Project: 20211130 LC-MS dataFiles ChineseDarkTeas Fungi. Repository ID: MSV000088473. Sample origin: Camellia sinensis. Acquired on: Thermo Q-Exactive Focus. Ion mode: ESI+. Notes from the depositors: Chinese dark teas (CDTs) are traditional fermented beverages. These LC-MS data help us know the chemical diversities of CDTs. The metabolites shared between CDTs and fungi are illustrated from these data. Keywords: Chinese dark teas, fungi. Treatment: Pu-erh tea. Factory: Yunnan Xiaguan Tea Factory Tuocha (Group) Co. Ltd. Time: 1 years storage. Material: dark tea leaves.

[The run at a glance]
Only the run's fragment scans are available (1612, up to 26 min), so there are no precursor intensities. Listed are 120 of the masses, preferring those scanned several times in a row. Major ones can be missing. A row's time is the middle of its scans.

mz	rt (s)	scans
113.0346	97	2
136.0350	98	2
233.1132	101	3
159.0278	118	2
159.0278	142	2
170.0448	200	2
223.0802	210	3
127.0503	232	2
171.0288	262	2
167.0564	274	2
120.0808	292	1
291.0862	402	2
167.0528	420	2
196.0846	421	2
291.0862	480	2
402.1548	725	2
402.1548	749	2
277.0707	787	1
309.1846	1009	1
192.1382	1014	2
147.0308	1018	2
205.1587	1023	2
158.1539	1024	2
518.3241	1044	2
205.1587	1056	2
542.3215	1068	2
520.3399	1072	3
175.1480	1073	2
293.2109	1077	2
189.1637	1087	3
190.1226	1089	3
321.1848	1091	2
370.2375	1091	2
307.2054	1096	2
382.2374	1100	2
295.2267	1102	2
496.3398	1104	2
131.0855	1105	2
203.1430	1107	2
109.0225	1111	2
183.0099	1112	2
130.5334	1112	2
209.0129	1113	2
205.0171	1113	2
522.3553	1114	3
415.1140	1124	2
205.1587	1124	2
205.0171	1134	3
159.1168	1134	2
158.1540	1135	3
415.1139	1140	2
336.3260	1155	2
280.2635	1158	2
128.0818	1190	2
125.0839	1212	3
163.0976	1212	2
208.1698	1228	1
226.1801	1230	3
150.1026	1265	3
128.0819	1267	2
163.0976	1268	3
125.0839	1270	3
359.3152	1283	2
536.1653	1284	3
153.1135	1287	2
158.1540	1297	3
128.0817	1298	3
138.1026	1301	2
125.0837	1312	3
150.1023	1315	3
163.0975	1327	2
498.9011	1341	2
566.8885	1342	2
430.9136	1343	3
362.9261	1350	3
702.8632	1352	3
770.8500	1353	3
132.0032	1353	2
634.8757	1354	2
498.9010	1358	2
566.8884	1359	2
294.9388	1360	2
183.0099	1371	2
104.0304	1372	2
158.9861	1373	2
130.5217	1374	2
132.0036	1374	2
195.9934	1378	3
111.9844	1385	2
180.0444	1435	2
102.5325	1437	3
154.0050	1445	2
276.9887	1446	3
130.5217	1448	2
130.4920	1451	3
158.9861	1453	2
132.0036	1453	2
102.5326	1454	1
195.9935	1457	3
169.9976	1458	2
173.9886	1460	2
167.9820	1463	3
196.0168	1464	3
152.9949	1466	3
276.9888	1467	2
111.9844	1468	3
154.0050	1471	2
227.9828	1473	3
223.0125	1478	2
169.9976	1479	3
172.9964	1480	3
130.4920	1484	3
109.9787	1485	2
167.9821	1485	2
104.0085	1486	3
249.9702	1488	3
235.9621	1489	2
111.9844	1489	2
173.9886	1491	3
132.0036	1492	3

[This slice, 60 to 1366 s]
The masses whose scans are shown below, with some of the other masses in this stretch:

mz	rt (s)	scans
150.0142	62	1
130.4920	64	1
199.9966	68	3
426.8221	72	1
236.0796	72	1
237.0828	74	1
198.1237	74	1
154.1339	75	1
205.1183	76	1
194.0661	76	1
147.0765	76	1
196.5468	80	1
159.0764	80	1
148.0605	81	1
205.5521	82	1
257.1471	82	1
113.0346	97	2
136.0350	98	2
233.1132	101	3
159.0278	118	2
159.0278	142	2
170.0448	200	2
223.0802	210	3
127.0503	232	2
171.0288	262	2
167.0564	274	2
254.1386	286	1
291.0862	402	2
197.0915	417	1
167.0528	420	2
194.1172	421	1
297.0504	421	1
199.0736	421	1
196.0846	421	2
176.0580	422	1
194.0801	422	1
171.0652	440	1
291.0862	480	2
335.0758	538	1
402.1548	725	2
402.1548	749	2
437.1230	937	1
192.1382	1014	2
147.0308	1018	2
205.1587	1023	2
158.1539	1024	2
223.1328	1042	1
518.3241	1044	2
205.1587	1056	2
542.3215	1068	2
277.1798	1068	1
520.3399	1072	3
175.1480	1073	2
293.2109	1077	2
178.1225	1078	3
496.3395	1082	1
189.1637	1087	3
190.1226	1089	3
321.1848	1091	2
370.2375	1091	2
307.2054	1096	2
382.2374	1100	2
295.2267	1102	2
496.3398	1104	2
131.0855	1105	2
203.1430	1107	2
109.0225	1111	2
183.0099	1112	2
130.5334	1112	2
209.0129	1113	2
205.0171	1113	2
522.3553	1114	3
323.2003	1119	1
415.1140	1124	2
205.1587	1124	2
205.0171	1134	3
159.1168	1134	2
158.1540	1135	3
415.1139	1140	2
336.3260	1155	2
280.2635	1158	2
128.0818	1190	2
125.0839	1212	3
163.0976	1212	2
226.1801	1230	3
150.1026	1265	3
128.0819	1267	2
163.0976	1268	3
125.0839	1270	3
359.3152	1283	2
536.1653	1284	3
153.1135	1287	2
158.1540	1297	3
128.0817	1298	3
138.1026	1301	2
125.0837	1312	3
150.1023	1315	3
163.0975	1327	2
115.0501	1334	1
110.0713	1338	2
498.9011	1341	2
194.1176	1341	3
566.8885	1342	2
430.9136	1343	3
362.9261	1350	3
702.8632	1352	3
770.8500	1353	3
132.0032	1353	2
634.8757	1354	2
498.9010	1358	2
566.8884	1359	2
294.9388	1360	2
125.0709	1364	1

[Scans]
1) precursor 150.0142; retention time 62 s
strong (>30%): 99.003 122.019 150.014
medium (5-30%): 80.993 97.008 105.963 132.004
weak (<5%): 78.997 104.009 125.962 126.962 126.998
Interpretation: Precursor loses H2O to 132.004, CO to 122.019.

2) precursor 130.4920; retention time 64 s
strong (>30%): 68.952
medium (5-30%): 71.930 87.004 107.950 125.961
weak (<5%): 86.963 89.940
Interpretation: Likely inorganic or metal-containing ion. (p = 0.80)

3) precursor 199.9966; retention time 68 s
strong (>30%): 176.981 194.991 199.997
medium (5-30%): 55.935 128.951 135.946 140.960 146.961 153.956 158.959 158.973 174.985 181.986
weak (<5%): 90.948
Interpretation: Likely inorganic or metal-containing ion. (p = 0.80)

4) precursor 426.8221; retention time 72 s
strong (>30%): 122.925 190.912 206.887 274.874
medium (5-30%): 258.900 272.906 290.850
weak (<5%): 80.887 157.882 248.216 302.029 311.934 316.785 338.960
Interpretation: Likely inorganic or metal-containing ion. (p = 0.80)

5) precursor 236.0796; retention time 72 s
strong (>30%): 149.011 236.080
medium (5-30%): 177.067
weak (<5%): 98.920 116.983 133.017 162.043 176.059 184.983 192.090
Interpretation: Tentatively Hercynine, C[N+](C)(C)C(Cc1cnc[nH]1)C(=O)[O-] (C9H15N3O2, [M+K]+). (p = 0.64). Class: Carboxylic acids and derivatives. This ion alone may not settle the call.
Assigned peaks: 236.080: C9H15KN3O2+ precursor; 192.090: C8H15KN3+ (loss of CO2); 176.059: C7H11KN3+ (loss of C2H4O2); 162.043: C6H9KN3+ (loss of C3H6O2); 149.011: C5H6KN2O+ (loss of C4H9NO)

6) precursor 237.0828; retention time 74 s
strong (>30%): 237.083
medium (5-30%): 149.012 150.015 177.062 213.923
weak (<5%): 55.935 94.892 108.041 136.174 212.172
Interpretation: Precursor loses C2H4O2 to 177.062, C5H7NO3 to 108.041.

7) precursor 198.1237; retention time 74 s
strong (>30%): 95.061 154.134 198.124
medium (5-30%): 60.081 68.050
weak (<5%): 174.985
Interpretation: Appears at about the same time as scan 5, and together they fit one molecule, C9H15N3O2, as [M+K]+ there and [M+H]+ here. [M+H]+ of C9H15N3O2, probably Hercynine, C[N+](C)(C)C(Cc1cnc[nH]1)C(=O)[O-]. (p = 0.71). Class: Carboxylic acids and derivatives.
Candidates for C9H15N3O2 [M+H]+, with the chance of each: Hercynine, C[N+](C)(C)C(Cc1cnc[nH]1)C(=O)[O-], p=0.71; none of these, p=0.29
Assigned peaks: 198.124: C9H16N3O2+ precursor; 154.134: C8H16N3+ (loss of CO2); 95.061: C5H7N2+; 68.050: C4H6N+; 60.081: C3H10N+ protonated trimethylamine

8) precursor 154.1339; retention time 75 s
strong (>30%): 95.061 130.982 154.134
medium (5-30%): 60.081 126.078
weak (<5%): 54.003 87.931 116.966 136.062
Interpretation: C8H16N3+; most likely C8H15N3 as [M+H]+. No structure assigned. This scan alone may not settle the call. (p = 0.71).
Candidates, with the chance of each: N-[2-(1H-imidazol-5-yl)ethyl]propan-2-amine, CC(C)NCCc1cnc[nH]1 as [M+H]+, p=0.12; 2-(1H-imidazol-5-yl)ethyl-trimethylazanium, C[N+](C)(C)CCc1cnc[nH]1 as [M]+, p=0.05; none of these, p=0.83
Assigned peaks: 154.134: C8H16N3+ precursor; 95.061: C5H7N2+ (loss of C3H9N); 60.081: C3H10N+ (loss of C5H6N2)

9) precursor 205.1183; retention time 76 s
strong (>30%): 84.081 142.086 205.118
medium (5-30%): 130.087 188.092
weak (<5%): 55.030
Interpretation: [M+H]+ of C8H16N2O4, probably CML - carboxymethyl lysine, NC(CCCCNCC(=O)O)C(=O)O. (p = 0.74). Class: Carboxylic acids and derivatives.
Candidates for C8H16N2O4 [M+H]+, with the chance of each: CML - carboxymethyl lysine, NC(CCCCNCC(=O)O)C(=O)O, p=0.74; N-(1-Carboxymethyl)-lysine, NCCCCC(NCC(=O)O)C(=O)O, p=0.05; none of these, p=0.21
Assigned peaks: 205.118: C8H17N2O4+ precursor; 188.092: C8H14NO4+ (loss of NH3); 142.086: C7H12NO2+ (loss of CH5NO2); 130.087: C6H12NO2+ (loss of C2H5NO2); 84.081: C5H10N+; 55.030: C2H3N2+

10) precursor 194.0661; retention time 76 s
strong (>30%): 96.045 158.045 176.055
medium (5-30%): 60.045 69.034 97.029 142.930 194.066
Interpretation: C6H12NO6+; most likely C6H11NO6 as [M+H]+. No structure assigned. (p = 1.00).
Candidates for C6H11NO6 [M+H]+, with the chance of each: Glucuronamide, NC(=O)C1OC(O)C(O)C(O)C1O, p=0.23; 2-amino-2-deoxy-alpha-l-altropyranuronic acid, NC1C(O)OC(C(=O)O)C(O)C1O, p=0.08; 5-amino-2,3,4-trihydroxy-6-oxohexanoic acid, NC(C=O)C(O)C(O)C(O)C(=O)O, p=0.05; 3,4,5,6,7-pentahydroxyazepan-2-one, O=C1NC(O)C(O)C(O)C(O)C1O, p=0.04; none of these, p=0.60
Assigned peaks: 194.066: C6H12NO6+ precursor; 176.055: C6H10NO5+ (loss of H2O); 158.045: C6H8NO4+ (loss of 2 H2O); 97.029: C5H5O2+; 96.045: C5H6NO+; 69.034: C4H5O+; 60.045: C2H6NO+

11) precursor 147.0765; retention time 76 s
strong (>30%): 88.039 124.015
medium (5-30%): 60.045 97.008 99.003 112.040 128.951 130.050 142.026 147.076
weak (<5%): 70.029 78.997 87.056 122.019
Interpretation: C5H11N2O3+; most likely C5H10N2O3 as [M+H]+. No structure assigned. Some main peaks are unassigned, so the spectrum may be mixed.

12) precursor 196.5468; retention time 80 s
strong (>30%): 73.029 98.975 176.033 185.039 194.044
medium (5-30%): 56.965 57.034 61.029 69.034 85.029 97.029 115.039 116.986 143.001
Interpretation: No confident match or formula.

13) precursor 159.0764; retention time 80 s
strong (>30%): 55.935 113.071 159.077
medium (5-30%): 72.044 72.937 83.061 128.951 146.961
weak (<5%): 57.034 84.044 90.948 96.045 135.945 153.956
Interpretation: Tentatively 5-hydroxyectoine, CC1=NC(C(=O)O)C(O)CN1 (C6H10N2O3, [M+H]+).

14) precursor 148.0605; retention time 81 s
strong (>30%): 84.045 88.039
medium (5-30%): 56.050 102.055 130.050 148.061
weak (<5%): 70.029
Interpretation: Tentatively glutamic acid, NC(CCC(=O)O)C(=O)O (C5H9NO4, [M+H]+). (p = 0.51). Class: Carboxylic acids and derivatives.
Candidates for C5H9NO4 [M+H]+, with the chance of each: glutamic acid, NC(CCC(=O)O)C(=O)O, p=0.51; CC(N)(CC(=O)O)C(=O)O, p=0.08; 3-Aminopentanedioic acid, NC(CC(=O)O)CC(=O)O, p=0.07; N-methyl-d-aspartic acid, CNC(CC(=O)O)C(=O)O, p=0.03; none of these, p=0.31
Assigned peaks: 148.061: C5H10NO4+ precursor; 130.050: C5H8NO3+ (loss of H2O); 102.055: C4H8NO2+ (loss of CH2O2); 88.039: C3H6NO2+ (loss of C2H4O2); 84.045: C4H6NO+ (loss of CH2O2 + H2O); 56.050: C3H6N+ (loss of C2H4O4)

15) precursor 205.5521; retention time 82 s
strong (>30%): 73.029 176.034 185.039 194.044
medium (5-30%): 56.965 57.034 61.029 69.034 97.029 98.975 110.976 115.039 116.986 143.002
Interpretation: Not annotated.

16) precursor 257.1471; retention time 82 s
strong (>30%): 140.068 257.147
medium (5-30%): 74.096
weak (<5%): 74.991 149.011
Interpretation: Ion formula probably C10H22N2NaO4+. (p = 0.76). Class: Carboxylic acids and derivatives.
Assigned peaks: 257.147: C10H22N2NaO4+ precursor; 140.068: C5H11NNaO2+; 74.096: C4H12N+

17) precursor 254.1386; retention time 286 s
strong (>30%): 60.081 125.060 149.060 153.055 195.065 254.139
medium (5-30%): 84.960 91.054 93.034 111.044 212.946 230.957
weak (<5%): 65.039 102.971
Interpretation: The ion is C13H20NO4+. (p = 1.00). Class: Carboxylic acids and derivatives.
Assigned peaks: 254.139: C13H20NO4+ precursor; 195.065: C10H11O4+ (loss of C3H9N); 153.055: C8H9O3+; 149.060: C9H9O2+; 125.060: C7H9O2+; 111.044: C6H7O2+; 93.034: C6H5O+; 91.054: C7H7+; 65.039: C5H5+; 60.081: C3H10N+

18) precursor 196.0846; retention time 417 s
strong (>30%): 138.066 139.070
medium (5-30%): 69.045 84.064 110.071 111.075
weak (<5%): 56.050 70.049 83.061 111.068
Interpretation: Low-mass fragments fit 138.066 C6H8N3O+, 110.071 C5H8N3+, 69.045 C3H5N2+.

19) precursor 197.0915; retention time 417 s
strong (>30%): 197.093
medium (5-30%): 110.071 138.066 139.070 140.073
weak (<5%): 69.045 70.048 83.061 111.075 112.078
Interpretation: Low-mass fragments fit 138.066 C6H8N3O+, 83.061 C4H7N2+, 69.045 C3H5N2+.

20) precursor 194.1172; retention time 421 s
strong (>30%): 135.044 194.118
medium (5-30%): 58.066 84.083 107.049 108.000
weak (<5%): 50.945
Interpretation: C11H16NO2+; most likely C11H16NO2 as [M]+. No structure assigned. (p = 0.87).
Candidates for C11H16NO2 [M]+, with the chance of each: (4-carboxyphenyl)methyl-trimethylazanium, C[N+](C)(C)Cc1ccc(C(=O)O)cc1, p=0.52; (3-carboxyphenyl)methyl-trimethylazanium, C[N+](C)(C)Cc1cccc(C(=O)O)c1, p=0.06; none of these, p=0.42
Assigned peaks: 194.118: C11H16NO2+ precursor; 135.044: C8H7O2+ (loss of C3H9N); 107.049: C7H7O+ (loss of C4H9NO); 58.066: C3H8N+

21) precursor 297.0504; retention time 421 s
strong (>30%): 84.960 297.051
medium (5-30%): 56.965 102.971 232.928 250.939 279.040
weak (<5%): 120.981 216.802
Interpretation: Likely inorganic or metal-containing ion. (p = 0.80)

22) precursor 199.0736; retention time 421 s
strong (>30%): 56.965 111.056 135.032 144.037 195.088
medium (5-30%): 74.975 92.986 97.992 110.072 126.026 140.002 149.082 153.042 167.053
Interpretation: Low-mass fragments fit 149.082 C7H9N4+, 111.056 C5H7N2O+, 110.072 C5H8N3+.

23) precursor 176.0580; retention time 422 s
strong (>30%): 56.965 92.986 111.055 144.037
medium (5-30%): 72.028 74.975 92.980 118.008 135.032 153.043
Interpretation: Likely calcium adduct ion: CaC3H12N4O2+. (p = 0.56)

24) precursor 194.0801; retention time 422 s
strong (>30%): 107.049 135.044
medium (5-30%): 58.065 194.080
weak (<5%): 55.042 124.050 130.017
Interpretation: Low-mass fragments fit 107.049 C7H7O+, 58.065 C3H8N+.

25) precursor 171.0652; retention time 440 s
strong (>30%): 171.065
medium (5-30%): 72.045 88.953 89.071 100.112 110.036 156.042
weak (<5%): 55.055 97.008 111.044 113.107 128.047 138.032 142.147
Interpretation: C8H11O4+; most likely C8H10O4 as [M+H]+. No structure assigned.

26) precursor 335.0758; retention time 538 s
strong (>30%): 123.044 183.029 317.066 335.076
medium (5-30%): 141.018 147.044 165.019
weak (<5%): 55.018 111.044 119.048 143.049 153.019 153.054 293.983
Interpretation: C16H15O8+; most likely C16H14O8 as [M+H]+. No structure assigned. (p = 0.96).
Candidates for C16H14O8 [M+H]+, with the chance of each: O=C(O)c1c(O)cc(O)c2c1OC(c1ccc(O)c(O)c1)C(O)C2 (in silico), p=0.14; none of these, p=0.86
Assigned peaks: 335.076: C16H15O8+ precursor; 317.066: C16H13O7+ (loss of H2O); 183.029: C8H7O5+; 165.019: C8H5O4+; 147.044: C9H7O2+; 141.018: C6H5O4+; 123.044: C7H7O2+

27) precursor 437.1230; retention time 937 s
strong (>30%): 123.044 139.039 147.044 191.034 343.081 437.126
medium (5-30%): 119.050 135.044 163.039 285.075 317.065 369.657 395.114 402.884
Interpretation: The ion is C24H21O8+. (p = 1.00).
Assigned peaks: 437.126: C24H21O8+ precursor; 395.114: C22H19O7+ (loss of C2H2O); 343.081: C18H15O7+ (loss of C6H6O); 285.075: C16H13O5+; 191.034: C10H7O4+; 163.039: C9H7O3+; 147.044: C9H7O2+; 139.039: C7H7O3+; 135.044: C8H7O2+; 123.044: C7H7O2+; 119.050: C8H7O+

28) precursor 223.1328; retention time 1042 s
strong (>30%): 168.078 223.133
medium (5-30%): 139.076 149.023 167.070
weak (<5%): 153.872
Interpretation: C13H19O3+; most likely C13H18O3 as [M+H]+. No structure assigned. (p = 0.91). Class: Pyrans.
Assigned peaks: 223.133: C13H19O3+ precursor; 168.078: C9H12O3+•; 167.070: C9H11O3+ (loss of C4H8); 139.076: C8H11O2+ (loss of C5H8O)

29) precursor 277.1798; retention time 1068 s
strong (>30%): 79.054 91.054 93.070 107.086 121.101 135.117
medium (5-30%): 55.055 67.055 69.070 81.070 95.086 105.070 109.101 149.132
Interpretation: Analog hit: Oxandrolone | CC12COC(=O)CC1CCC1C2CCC2(C)C1CCC2(C)O | [M+H]+ | delta -30.0470 | -C2H6. Likely C17H24O3, observed as [M+H]+. The link is tentative.
Assigned peaks: 149.132: C11H17+; 135.117: C10H15+; 121.101: C9H13+; 109.101: C8H13+; 107.086: C8H11+; 105.070: C8H9+; 95.086: C7H11+; 93.070: C7H9+; 91.054: C7H7+; 81.070: C6H9+; 79.054: C6H7+; 69.070: C5H9+; 67.055: C5H7+; 55.055: C4H7+

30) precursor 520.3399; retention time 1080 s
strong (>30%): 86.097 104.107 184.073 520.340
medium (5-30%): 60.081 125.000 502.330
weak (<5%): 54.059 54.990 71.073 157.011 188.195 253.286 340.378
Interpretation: Fragments are those of a lysophosphatidylcholine. Mass fits LPC 18:2, C26H50NO7P, as [M+H]+. Double-bond position and branching are not determined.
Assigned peaks: 520.340: C26H51NO7P+ precursor; 502.330: C26H49NO6P+ (loss of H2O); 184.073: C5H15NO4P+; 125.000: C2H6O4P+; 104.107: C5H14NO+; 86.097: C5H12N+; 60.081: C3H10N+

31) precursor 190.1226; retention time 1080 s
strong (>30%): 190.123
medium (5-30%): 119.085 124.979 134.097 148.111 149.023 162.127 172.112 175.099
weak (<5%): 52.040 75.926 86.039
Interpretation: The ion is C12H16NO+. (p = 0.99).
Assigned peaks: 190.123: C12H16NO+ precursor; 175.099: C11H13NO+•; 172.112: C12H14N+ (loss of H2O); 148.111: C10H14N+ (loss of C2H2O); 134.097: C9H12N+ (loss of C3H4O); 119.085: C9H11+ (loss of C3H5NO)

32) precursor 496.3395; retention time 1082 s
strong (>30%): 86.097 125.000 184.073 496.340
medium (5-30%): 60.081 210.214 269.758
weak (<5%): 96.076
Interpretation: The ion is C24H51NO7P+. (p = 1.00). Class: Glycerophospholipids.
Assigned peaks: 496.340: C24H51NO7P+ precursor; 184.073: C5H15NO4P+; 125.000: C2H6O4P+; 86.097: C5H12N+; 60.081: C3H10N+

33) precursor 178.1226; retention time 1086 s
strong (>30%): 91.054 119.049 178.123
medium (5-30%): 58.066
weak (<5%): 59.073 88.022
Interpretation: The ion is C11H16NO+. (p = 1.00). Class: Benzene and substituted derivatives.
Candidates for C11H16NO [M]+, with the chance of each: (3-formylphenyl)methyl-trimethylazanium, C[N+](C)(C)Cc1cccc(C=O)c1, p=0.34; (2-formylphenyl)methyl-trimethylazanium, C[N+](C)(C)Cc1ccccc1C=O, p=0.27; trimethyl(phenacyl)azanium, C[N+](C)(C)CC(=O)c1ccccc1, p=0.16; (4-formylphenyl)methyl-trimethylazanium, C[N+](C)(C)Cc1ccc(C=O)cc1, p=0.04; none of these, p=0.19
Assigned peaks: 178.123: C11H16NO+ precursor; 119.049: C8H7O+ (loss of C3H9N); 91.054: C7H7+ (loss of C4H9NO); 58.066: C3H8N+

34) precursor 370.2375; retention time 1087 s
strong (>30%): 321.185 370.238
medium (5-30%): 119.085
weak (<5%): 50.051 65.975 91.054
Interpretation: The ion is C23H32NO3+. (p = 0.99).
Assigned peaks: 370.238: C23H32NO3+ precursor; 321.185: C22H25O2+; 119.085: C9H11+; 91.054: C7H7+

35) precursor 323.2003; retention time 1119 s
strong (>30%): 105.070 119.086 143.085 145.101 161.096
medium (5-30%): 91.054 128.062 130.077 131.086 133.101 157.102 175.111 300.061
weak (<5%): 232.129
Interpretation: The ion is C22H27O2+. (p = 0.99).
Assigned peaks: 175.111: C12H15O+; 161.096: C11H13O+; 157.102: C12H13+; 145.101: C11H13+; 143.085: C11H11+; 133.101: C10H13+; 131.086: C10H11+; 128.062: C10H8+•; 119.086: C9H11+; 105.070: C8H9+; 91.054: C7H7+

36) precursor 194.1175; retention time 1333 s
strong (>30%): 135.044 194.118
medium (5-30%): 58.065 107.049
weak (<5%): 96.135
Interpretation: [M]+ of C11H16NO2; a weak lead is (4-carboxyphenyl)methyl-trimethylazanium, C[N+](C)(C)Cc1ccc(C(=O)O)cc1 or something close to it. (p = 0.52).
Candidates for C11H16NO2 [M]+, with the chance of each: (4-carboxyphenyl)methyl-trimethylazanium, C[N+](C)(C)Cc1ccc(C(=O)O)cc1, p=0.35; (3-carboxyphenyl)methyl-trimethylazanium, C[N+](C)(C)Cc1cccc(C(=O)O)c1, p=0.06; none of these, p=0.59
Assigned peaks: 194.118: C11H16NO2+ precursor; 135.044: C8H7O2+ (loss of C3H9N); 107.049: C7H7O+ (loss of C4H9NO); 58.065: C3H8N+

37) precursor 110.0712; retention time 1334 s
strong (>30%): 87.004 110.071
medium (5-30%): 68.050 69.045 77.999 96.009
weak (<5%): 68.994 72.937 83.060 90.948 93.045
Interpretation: C5H8N3+; most likely C5H7N3 as [M+H]+. No structure assigned.

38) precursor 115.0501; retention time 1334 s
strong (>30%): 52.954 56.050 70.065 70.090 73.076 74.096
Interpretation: Ion formula probably C4H7N2O2+. This scan alone may not settle the call.

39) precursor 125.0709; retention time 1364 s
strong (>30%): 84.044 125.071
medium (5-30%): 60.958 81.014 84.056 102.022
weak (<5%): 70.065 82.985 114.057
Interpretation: The ion is C6H9N2O+. (p = 1.00).
Assigned peaks: 125.071: C6H9N2O+ precursor; 84.044: C4H6NO+ (loss of C2H3N); 70.065: C4H8N+ (loss of C2HNO)

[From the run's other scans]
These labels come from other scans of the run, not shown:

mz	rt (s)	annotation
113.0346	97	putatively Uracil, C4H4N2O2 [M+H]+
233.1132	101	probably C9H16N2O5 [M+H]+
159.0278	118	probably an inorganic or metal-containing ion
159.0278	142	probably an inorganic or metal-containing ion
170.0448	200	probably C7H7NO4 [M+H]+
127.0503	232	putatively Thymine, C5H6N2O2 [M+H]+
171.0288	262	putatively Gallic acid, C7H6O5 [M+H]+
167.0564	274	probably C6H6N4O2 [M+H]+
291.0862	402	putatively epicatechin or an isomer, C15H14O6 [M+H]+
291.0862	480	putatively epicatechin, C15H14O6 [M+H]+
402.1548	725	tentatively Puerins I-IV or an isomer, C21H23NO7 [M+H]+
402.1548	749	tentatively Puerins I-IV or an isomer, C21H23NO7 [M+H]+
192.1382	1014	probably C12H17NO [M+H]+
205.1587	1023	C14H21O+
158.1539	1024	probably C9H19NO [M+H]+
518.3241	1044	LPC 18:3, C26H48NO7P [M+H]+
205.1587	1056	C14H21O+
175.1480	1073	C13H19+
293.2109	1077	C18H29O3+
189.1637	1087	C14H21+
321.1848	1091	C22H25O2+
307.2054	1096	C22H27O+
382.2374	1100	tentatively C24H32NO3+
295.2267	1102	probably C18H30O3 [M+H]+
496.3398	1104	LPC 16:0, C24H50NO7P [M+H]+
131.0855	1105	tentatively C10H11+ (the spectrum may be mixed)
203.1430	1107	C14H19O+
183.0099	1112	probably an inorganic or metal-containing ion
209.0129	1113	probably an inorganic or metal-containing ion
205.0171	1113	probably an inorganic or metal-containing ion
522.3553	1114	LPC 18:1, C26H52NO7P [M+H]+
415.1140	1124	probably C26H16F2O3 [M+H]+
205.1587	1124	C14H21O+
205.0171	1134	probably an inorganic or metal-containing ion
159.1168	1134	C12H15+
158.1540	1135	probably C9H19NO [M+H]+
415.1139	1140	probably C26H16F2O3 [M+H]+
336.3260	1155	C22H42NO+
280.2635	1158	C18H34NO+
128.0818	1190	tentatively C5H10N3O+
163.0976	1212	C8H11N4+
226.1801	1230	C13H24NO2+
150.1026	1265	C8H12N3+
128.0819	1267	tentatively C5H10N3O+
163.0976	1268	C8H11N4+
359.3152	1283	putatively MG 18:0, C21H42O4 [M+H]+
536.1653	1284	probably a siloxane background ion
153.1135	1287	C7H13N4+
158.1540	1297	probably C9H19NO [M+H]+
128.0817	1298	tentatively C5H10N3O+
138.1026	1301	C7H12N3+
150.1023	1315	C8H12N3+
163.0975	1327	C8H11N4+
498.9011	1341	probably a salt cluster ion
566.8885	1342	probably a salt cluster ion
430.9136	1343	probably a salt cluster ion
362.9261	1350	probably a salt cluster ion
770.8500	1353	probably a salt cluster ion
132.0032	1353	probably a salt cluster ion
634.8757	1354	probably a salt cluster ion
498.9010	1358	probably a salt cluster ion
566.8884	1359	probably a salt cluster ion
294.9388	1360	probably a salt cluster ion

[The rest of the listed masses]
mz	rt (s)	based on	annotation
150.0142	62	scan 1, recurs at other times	no label (perhaps background, or a peak's tail)
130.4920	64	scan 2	probably an inorganic or metal-containing ion
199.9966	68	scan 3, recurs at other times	probably an inorganic or metal-containing ion (perhaps background, or a peak's tail)
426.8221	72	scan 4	probably an inorganic or metal-containing ion
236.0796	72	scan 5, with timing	probably [M+K]+ of the molecule that gives 198.1237 (likely Hercynine)
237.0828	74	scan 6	no label
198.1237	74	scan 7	likely Hercynine, C9H15N3O2 [M+H]+
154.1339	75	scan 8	probably C8H15N3 [M+H]+
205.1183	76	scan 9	likely CML - carboxymethyl lysine, C8H16N2O4 [M+H]+
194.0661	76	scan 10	probably C6H11NO6 [M+H]+
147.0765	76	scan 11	probably C5H10N2O3 [M+H]+ (the spectrum may be mixed)
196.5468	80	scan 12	no label
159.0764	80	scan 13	tentatively 5-hydroxyectoine, C6H10N2O3 [M+H]+
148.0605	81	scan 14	tentatively glutamic acid, C5H9NO4 [M+H]+
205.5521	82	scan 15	no label
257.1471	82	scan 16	tentatively C10H22N2NaO4+
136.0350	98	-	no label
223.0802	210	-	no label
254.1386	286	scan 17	C13H20NO4+
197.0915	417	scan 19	no label
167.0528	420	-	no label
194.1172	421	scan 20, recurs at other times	probably C11H16NO2 [M]+ (perhaps background, or a peak's tail)
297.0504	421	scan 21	probably an inorganic or metal-containing ion
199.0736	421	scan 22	no label
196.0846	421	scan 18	no label
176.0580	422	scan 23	probably a calcium adduct ion
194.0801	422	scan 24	no label
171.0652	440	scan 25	probably C8H10O4 [M+H]+
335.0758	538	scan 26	probably C16H14O8 [M+H]+
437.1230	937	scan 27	C24H21O8+
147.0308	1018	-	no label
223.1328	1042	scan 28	probably C13H18O3 [M+H]+
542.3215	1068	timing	probably [M+Na]+ of the molecule that gives 520.3399 (LPC 18:2)
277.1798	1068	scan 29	probably C17H24O3 [M+H]+
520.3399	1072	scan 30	LPC 18:2, C26H50NO7P [M+H]+
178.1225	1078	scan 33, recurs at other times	C11H16NO+ (perhaps background, or a peak's tail)
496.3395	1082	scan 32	C24H51NO7P+
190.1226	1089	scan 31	C12H16NO+
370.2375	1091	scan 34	C23H32NO3+
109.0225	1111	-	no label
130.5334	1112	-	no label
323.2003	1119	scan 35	C22H27O2+
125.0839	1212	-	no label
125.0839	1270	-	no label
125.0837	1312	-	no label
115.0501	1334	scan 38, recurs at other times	tentatively C4H7N2O2+ (perhaps background, or a peak's tail)
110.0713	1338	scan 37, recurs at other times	probably C5H7N3 [M+H]+ (perhaps background, or a peak's tail)
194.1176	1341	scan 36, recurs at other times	tentatively (4-carboxyphenyl)methyl-trimethylazanium or an isomer, C11H16NO2 [M]+, usually a lab contaminant (perhaps background, or a peak's tail)
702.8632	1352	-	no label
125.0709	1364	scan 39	C6H9N2O+

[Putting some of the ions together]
- At 74 s, 2 masses probably come from one molecule, likely Hercynine (C9H15N3O2): 198.1237 [M+H]+ and 236.0796 [M+K]+.
- At 1072 s, 2 masses probably come from one molecule, LPC 18:2 (C26H50NO7P): 520.3399 [M+H]+ and 542.3215 [M+Na]+.